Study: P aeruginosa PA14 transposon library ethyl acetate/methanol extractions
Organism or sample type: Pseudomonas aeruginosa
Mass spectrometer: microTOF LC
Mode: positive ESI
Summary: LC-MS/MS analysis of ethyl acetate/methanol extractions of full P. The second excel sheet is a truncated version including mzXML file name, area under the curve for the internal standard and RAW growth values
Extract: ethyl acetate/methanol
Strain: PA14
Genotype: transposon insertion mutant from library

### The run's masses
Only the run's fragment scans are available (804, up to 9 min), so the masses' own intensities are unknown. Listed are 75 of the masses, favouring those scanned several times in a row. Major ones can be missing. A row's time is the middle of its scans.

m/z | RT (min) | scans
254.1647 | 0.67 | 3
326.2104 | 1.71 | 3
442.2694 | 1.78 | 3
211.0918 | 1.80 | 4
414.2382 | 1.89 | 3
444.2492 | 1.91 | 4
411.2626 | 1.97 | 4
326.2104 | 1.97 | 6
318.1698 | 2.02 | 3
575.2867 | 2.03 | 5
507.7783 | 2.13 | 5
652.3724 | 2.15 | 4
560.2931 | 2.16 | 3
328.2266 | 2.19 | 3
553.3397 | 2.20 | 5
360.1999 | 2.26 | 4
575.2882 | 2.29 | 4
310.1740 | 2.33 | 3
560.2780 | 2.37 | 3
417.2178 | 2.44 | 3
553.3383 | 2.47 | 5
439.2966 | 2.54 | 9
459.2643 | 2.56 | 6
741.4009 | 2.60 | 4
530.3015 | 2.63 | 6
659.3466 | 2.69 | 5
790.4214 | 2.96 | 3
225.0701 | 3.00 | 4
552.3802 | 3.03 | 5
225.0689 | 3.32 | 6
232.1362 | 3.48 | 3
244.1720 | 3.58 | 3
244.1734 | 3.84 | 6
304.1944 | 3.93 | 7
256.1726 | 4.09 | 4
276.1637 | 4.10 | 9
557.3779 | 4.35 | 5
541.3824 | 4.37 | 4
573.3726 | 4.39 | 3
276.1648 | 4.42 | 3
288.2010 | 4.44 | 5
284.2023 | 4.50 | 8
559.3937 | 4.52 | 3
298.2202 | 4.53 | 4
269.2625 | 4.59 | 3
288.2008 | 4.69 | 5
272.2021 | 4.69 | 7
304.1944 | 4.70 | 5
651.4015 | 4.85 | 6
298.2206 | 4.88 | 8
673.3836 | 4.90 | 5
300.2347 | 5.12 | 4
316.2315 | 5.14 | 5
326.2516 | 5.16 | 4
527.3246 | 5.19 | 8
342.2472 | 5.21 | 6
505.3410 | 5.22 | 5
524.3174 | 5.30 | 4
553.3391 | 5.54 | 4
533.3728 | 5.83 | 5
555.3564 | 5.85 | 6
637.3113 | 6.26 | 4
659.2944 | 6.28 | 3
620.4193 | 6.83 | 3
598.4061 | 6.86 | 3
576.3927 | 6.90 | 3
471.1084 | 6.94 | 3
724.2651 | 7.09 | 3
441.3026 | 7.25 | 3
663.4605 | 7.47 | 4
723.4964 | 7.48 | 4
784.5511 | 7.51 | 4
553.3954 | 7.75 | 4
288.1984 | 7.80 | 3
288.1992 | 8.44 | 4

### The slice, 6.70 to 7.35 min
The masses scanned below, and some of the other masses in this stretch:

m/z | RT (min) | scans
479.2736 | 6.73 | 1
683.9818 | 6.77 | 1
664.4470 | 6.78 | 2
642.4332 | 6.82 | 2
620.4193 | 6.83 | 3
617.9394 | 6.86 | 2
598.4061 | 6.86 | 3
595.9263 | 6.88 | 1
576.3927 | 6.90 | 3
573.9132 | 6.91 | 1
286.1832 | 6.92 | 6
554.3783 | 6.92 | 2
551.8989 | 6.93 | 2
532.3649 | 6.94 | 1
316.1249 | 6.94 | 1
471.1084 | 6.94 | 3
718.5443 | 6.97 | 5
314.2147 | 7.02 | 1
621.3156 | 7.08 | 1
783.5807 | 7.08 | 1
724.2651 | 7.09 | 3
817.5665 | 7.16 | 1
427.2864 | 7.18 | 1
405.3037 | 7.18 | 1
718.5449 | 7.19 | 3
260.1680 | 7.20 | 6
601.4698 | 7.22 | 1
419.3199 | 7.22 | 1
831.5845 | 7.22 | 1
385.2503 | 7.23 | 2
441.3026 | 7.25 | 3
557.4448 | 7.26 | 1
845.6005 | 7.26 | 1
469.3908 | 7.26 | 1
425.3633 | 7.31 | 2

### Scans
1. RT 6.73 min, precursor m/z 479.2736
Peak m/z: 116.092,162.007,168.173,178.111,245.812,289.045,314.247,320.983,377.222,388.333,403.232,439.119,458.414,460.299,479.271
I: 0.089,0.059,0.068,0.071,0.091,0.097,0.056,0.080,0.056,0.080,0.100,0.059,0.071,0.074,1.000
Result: Best ion formula, uncertain: C28H41NaO3P+. This ion alone may not settle the call.

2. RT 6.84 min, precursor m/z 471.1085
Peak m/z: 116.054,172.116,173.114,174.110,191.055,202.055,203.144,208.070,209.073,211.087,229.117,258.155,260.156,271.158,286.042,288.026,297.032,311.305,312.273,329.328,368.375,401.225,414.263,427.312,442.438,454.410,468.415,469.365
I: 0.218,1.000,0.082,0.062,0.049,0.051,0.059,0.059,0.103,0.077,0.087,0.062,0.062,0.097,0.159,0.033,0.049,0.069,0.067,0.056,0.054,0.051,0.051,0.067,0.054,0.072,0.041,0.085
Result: Best ion formula, uncertain: C26H16N4NaO4+. This ion alone may not settle the call.

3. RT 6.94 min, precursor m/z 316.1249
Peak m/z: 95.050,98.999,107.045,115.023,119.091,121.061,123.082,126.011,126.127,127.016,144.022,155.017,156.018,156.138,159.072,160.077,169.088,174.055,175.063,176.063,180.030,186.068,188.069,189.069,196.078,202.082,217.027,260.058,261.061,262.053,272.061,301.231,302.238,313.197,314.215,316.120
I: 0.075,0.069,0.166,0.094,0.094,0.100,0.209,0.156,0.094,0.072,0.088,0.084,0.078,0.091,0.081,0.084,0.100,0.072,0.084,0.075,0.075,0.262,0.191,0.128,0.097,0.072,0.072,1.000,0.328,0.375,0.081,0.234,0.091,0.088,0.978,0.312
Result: Best ion formula, uncertain: C17H19ClN3O+. This scan alone may not settle the call.

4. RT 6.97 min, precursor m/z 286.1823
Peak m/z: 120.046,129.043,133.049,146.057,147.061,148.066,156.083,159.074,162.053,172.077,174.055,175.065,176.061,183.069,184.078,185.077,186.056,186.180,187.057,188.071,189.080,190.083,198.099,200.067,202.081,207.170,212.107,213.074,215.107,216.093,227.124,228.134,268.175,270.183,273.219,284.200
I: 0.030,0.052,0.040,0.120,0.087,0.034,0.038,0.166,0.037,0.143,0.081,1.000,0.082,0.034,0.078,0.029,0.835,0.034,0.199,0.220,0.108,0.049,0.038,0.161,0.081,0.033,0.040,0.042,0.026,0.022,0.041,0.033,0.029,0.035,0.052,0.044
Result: Probably not a sample metabolite as such: calcium adduct ion, CaC15H29NNa+. Estimated probability 0.79.

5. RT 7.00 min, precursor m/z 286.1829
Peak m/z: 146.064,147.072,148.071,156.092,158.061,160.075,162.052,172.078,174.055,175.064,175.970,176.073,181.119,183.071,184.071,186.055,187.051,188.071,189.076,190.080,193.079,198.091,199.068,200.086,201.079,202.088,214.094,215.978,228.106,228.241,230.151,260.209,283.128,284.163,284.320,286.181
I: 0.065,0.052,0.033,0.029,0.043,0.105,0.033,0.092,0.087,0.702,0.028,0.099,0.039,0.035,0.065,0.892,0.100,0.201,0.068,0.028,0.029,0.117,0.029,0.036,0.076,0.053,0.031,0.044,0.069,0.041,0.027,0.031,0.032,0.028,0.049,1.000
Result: Best ion formula, uncertain: C18H24NO2+. Estimated probability 0.79.
Peak formulas, by exact mass: m/z 158.061 C10H8NO+; m/z 160.075 C10H10NO+; m/z 174.055 C10H8NO2+; m/z 186.055 C11H8NO2+; m/z 188.071 C11H10NO2+; m/z 198.091 C13H12NO+; m/z 202.088 C12H12NO2+; m/z 286.181 C18H24NO2+ (precursor)
Ranked candidates for C18H23NO2 [M+H]+: 1-hydroxy-2-(non-1-en-1-yl)quinolin-4-one, CCCCCCCC=Cc1cc(=O)c2ccccc2n1O: 7%; 1-hydroxy-2-[(E)-non-2-enyl]quinolin-4-one, CCCCCCC=CCc1cc(=O)c2ccccc2n1O: 4%; not listed: 89%

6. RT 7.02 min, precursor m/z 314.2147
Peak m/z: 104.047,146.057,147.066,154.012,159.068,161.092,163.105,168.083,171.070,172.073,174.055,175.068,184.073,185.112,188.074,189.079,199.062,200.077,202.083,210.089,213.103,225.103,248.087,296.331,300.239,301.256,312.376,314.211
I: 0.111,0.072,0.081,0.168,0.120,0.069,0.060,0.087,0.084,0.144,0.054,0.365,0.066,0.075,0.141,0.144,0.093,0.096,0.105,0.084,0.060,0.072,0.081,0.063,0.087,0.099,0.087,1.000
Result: Best ion formula, uncertain: C20H28NO2+. This scan alone may not settle the call.

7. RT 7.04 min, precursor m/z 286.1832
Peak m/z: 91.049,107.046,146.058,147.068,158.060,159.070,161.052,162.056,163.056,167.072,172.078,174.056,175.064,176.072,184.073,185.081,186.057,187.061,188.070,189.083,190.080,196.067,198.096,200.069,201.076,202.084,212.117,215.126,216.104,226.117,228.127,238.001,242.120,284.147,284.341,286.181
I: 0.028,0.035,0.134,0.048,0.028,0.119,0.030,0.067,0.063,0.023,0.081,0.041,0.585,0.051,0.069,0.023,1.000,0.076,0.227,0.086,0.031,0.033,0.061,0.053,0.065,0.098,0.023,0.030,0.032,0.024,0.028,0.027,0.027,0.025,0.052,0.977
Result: Probably not a sample metabolite as such: calcium adduct ion, CaC15H29NNa+. Estimated probability 0.79.

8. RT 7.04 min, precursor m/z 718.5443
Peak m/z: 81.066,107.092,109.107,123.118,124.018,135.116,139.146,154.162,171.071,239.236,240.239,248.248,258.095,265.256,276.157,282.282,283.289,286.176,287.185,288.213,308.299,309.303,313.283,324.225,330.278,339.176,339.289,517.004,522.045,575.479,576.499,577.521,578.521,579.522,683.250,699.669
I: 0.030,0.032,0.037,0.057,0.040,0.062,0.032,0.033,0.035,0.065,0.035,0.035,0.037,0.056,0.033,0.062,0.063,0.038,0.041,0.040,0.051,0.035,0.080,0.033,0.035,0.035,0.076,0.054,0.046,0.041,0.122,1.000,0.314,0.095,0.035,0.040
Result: Probably PE 34:1, C39H76NO8P, as [M+H]+. Estimated probability 0.75.
Peak formulas, by exact mass: m/z 123.118 C9H15+; m/z 135.116 C10H15+; m/z 239.236 C16H31O+; m/z 282.282 C18H36NO+; m/z 287.185 C15H27O5+; m/z 339.289 C21H39O3+; m/z 575.479 C33H68O5P+; m/z 576.499 C36H66NO4+; m/z 577.521 C37H69O4+

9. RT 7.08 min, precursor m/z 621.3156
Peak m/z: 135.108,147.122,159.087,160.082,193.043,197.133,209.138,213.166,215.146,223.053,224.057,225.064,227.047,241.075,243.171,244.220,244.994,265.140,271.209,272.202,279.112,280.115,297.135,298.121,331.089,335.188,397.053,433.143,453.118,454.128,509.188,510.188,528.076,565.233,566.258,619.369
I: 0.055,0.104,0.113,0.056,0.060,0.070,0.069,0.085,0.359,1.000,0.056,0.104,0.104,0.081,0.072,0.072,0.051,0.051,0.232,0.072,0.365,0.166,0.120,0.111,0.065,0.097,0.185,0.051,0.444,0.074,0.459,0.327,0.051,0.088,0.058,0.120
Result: Ion C33H51O7P2+, likely [M+H]+ of C33H50O7P2; structure open. This scan alone may not settle the call. Estimated probability 0.77.
Peak formulas, by exact mass: m/z 197.133 C15H17+; m/z 213.166 C16H21+; m/z 265.140 C15H21O4+; m/z 453.118 C21H27O7P2+; m/z 509.188 C25H35O7P2+
Ranked candidates for C33H50O7P2 [M+H]+: CC(C)(C)c1ccc(OP2OCC3(CO2)COP(=O)(Oc2ccc(C(C)(C)C)cc2C(C)(C)C)OC3)c(C(C)(C)C)c1: 10%; not listed: 90%

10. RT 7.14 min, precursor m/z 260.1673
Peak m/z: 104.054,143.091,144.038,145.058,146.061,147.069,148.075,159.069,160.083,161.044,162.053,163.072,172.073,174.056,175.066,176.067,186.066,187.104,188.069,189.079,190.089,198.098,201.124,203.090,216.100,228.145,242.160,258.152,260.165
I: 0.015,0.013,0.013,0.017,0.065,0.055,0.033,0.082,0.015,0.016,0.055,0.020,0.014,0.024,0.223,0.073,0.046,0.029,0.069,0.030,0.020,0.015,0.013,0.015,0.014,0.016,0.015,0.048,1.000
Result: Probably not a sample metabolite as such: calcium adduct ion, CaC15H26N+. Estimated probability 0.68.

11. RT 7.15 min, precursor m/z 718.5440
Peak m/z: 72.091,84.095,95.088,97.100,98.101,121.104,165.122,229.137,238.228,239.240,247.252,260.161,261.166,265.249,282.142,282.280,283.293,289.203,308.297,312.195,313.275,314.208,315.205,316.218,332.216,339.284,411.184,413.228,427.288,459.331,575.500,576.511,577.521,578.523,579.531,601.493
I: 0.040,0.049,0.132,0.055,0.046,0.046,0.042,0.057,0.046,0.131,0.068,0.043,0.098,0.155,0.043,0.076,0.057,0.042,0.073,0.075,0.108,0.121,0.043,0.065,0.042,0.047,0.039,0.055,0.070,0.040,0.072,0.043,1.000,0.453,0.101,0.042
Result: Ion C39H77NO8P+, likely [M+H]+ of C39H76NO8P; structure open. Estimated probability 0.93. Likely class: Glycerophospholipids.
Peak formulas, by exact mass: m/z 97.100 C7H13+; m/z 261.166 C20H21+; m/z 282.280 C18H36NO+; m/z 289.203 C15H29O5+; m/z 308.297 C20H38NO+; m/z 313.275 C19H37O3+; m/z 315.205 C17H32O3P+; m/z 413.228 C18H38O8P+; m/z 576.511 C33H71NO4P+; m/z 577.521 C37H69O4+; m/z 601.493 C35H70O5P+

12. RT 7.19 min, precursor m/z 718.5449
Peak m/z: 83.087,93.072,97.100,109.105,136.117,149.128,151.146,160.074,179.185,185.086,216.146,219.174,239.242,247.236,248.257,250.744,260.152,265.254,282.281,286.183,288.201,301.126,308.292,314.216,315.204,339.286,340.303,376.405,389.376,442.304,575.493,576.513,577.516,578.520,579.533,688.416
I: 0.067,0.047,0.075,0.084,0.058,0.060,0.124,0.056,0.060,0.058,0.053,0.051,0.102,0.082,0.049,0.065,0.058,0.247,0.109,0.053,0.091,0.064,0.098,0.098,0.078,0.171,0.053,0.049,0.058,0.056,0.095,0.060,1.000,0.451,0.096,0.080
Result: Best ion formula, uncertain: C39H77NO8P+. Estimated probability 0.89. Likely class: Glycerophospholipids.
Peak formulas, by exact mass: m/z 83.087 C6H11+; m/z 97.100 C7H13+; m/z 219.174 C15H23O+; m/z 260.152 C12H22NO5+; m/z 265.254 C18H33O+; m/z 282.281 C18H36NO+; m/z 286.183 C18H24NO2+; m/z 308.292 C20H38NO+; m/z 339.286 C21H39O3+; m/z 340.303 C24H38N+; m/z 389.376 C27H49O+; m/z 576.513 C33H71NO4P+; m/z 577.516 C37H69O4+

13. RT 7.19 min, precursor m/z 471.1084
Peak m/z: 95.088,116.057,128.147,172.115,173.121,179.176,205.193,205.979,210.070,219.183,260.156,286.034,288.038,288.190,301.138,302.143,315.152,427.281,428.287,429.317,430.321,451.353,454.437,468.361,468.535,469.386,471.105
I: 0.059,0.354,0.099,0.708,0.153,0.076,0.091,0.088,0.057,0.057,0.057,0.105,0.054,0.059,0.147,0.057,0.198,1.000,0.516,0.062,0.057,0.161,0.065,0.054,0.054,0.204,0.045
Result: Best ion formula, uncertain: C26H16N4NaO4+. This ion alone may not settle the call. Some main peaks are unassigned, so the spectrum may be mixed.

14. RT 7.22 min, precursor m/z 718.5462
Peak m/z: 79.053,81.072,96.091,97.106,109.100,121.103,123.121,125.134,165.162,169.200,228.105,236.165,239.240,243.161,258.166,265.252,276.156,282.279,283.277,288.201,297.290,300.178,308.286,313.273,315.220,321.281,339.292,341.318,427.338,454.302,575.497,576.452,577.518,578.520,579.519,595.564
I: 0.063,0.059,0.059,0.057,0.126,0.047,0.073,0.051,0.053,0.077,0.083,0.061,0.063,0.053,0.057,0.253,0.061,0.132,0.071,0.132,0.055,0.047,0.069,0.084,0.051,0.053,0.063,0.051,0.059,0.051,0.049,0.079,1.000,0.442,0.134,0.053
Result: Best ion formula, uncertain: C39H77NO8P+. Estimated probability 0.90. Likely class: Glycerophospholipids. This scan alone may not settle the call.
Peak formulas, by exact mass: m/z 79.053 C6H7+; m/z 81.072 C6H9+; m/z 109.100 C8H13+; m/z 165.162 C12H21+; m/z 236.165 C14H22NO2+; m/z 239.240 C16H31O+; m/z 265.252 C18H33O+; m/z 282.279 C18H36NO+; m/z 300.178 C15H26NO5+; m/z 313.273 C19H37O3+; m/z 321.281 C21H37O2+; m/z 341.318 C25H41+; m/z 577.518 C37H69O4+

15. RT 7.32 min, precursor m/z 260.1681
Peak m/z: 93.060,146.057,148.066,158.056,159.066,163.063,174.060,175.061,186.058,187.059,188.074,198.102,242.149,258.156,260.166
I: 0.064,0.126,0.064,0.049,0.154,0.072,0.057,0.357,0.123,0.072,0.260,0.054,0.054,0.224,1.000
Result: Probably not a sample metabolite as such: calcium adduct ion, CaC15H26N+. Estimated probability 0.58.

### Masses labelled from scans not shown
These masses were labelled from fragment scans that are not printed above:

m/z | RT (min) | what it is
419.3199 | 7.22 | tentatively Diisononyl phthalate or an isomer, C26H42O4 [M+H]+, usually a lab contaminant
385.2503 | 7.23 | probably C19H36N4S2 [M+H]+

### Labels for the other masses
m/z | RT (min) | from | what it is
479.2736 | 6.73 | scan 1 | tentatively C28H41NaO3P+
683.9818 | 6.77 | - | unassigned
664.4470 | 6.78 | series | likely a PEG-type polymer or detergent, in a series with steps of C2H4O
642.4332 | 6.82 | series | likely a PEG-type polymer or detergent, in a series with steps of C2H4O
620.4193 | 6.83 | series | likely a PEG-type polymer or detergent, in a series with steps of C2H4O
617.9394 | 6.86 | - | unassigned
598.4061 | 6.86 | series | likely a PEG-type polymer or detergent, in a series with steps of C2H4O
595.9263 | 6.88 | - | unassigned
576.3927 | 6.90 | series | likely a PEG-type polymer or detergent, in a series with steps of C2H4O
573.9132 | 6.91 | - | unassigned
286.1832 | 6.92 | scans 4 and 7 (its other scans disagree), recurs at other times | probably a calcium adduct ion (perhaps background, or a peak's tail)
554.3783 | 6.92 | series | likely a PEG-type polymer or detergent, in a series with steps of C2H4O
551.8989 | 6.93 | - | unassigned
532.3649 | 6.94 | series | likely a PEG-type polymer or detergent, in a series with steps of C2H4O
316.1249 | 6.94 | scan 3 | tentatively C17H19ClN3O+
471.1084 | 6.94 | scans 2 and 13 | tentatively C26H16N4NaO4+
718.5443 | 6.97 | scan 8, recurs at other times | likely PE 34:1, C39H76NO8P [M+H]+ (perhaps background, or a peak's tail)
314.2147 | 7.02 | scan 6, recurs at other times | tentatively C20H28NO2+ (perhaps background, or a peak's tail)
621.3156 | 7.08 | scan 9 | probably C33H50O7P2 [M+H]+
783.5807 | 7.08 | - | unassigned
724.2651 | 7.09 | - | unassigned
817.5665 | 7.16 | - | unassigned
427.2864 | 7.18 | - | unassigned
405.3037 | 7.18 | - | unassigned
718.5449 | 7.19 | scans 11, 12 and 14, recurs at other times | probably C39H76NO8P [M+H]+ (perhaps background, or a peak's tail)
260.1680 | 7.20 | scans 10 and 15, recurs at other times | probably a calcium adduct ion (perhaps background, or a peak's tail)
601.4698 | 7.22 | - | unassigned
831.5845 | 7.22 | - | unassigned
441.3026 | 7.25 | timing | probably [M+Na]+ of the molecule that gives 419.3199 (tentatively Diisononyl phthalate or an isomer), usually a lab contaminant
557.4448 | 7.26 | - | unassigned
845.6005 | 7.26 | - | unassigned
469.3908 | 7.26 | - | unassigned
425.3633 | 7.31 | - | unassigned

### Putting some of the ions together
- At 7.22 min, 2 masses probably come from one molecule, tentatively Diisononyl phthalate or an isomer (C26H42O4), usually a lab contaminant: 419.3199 [M+H]+ and 441.3026 [M+Na]+.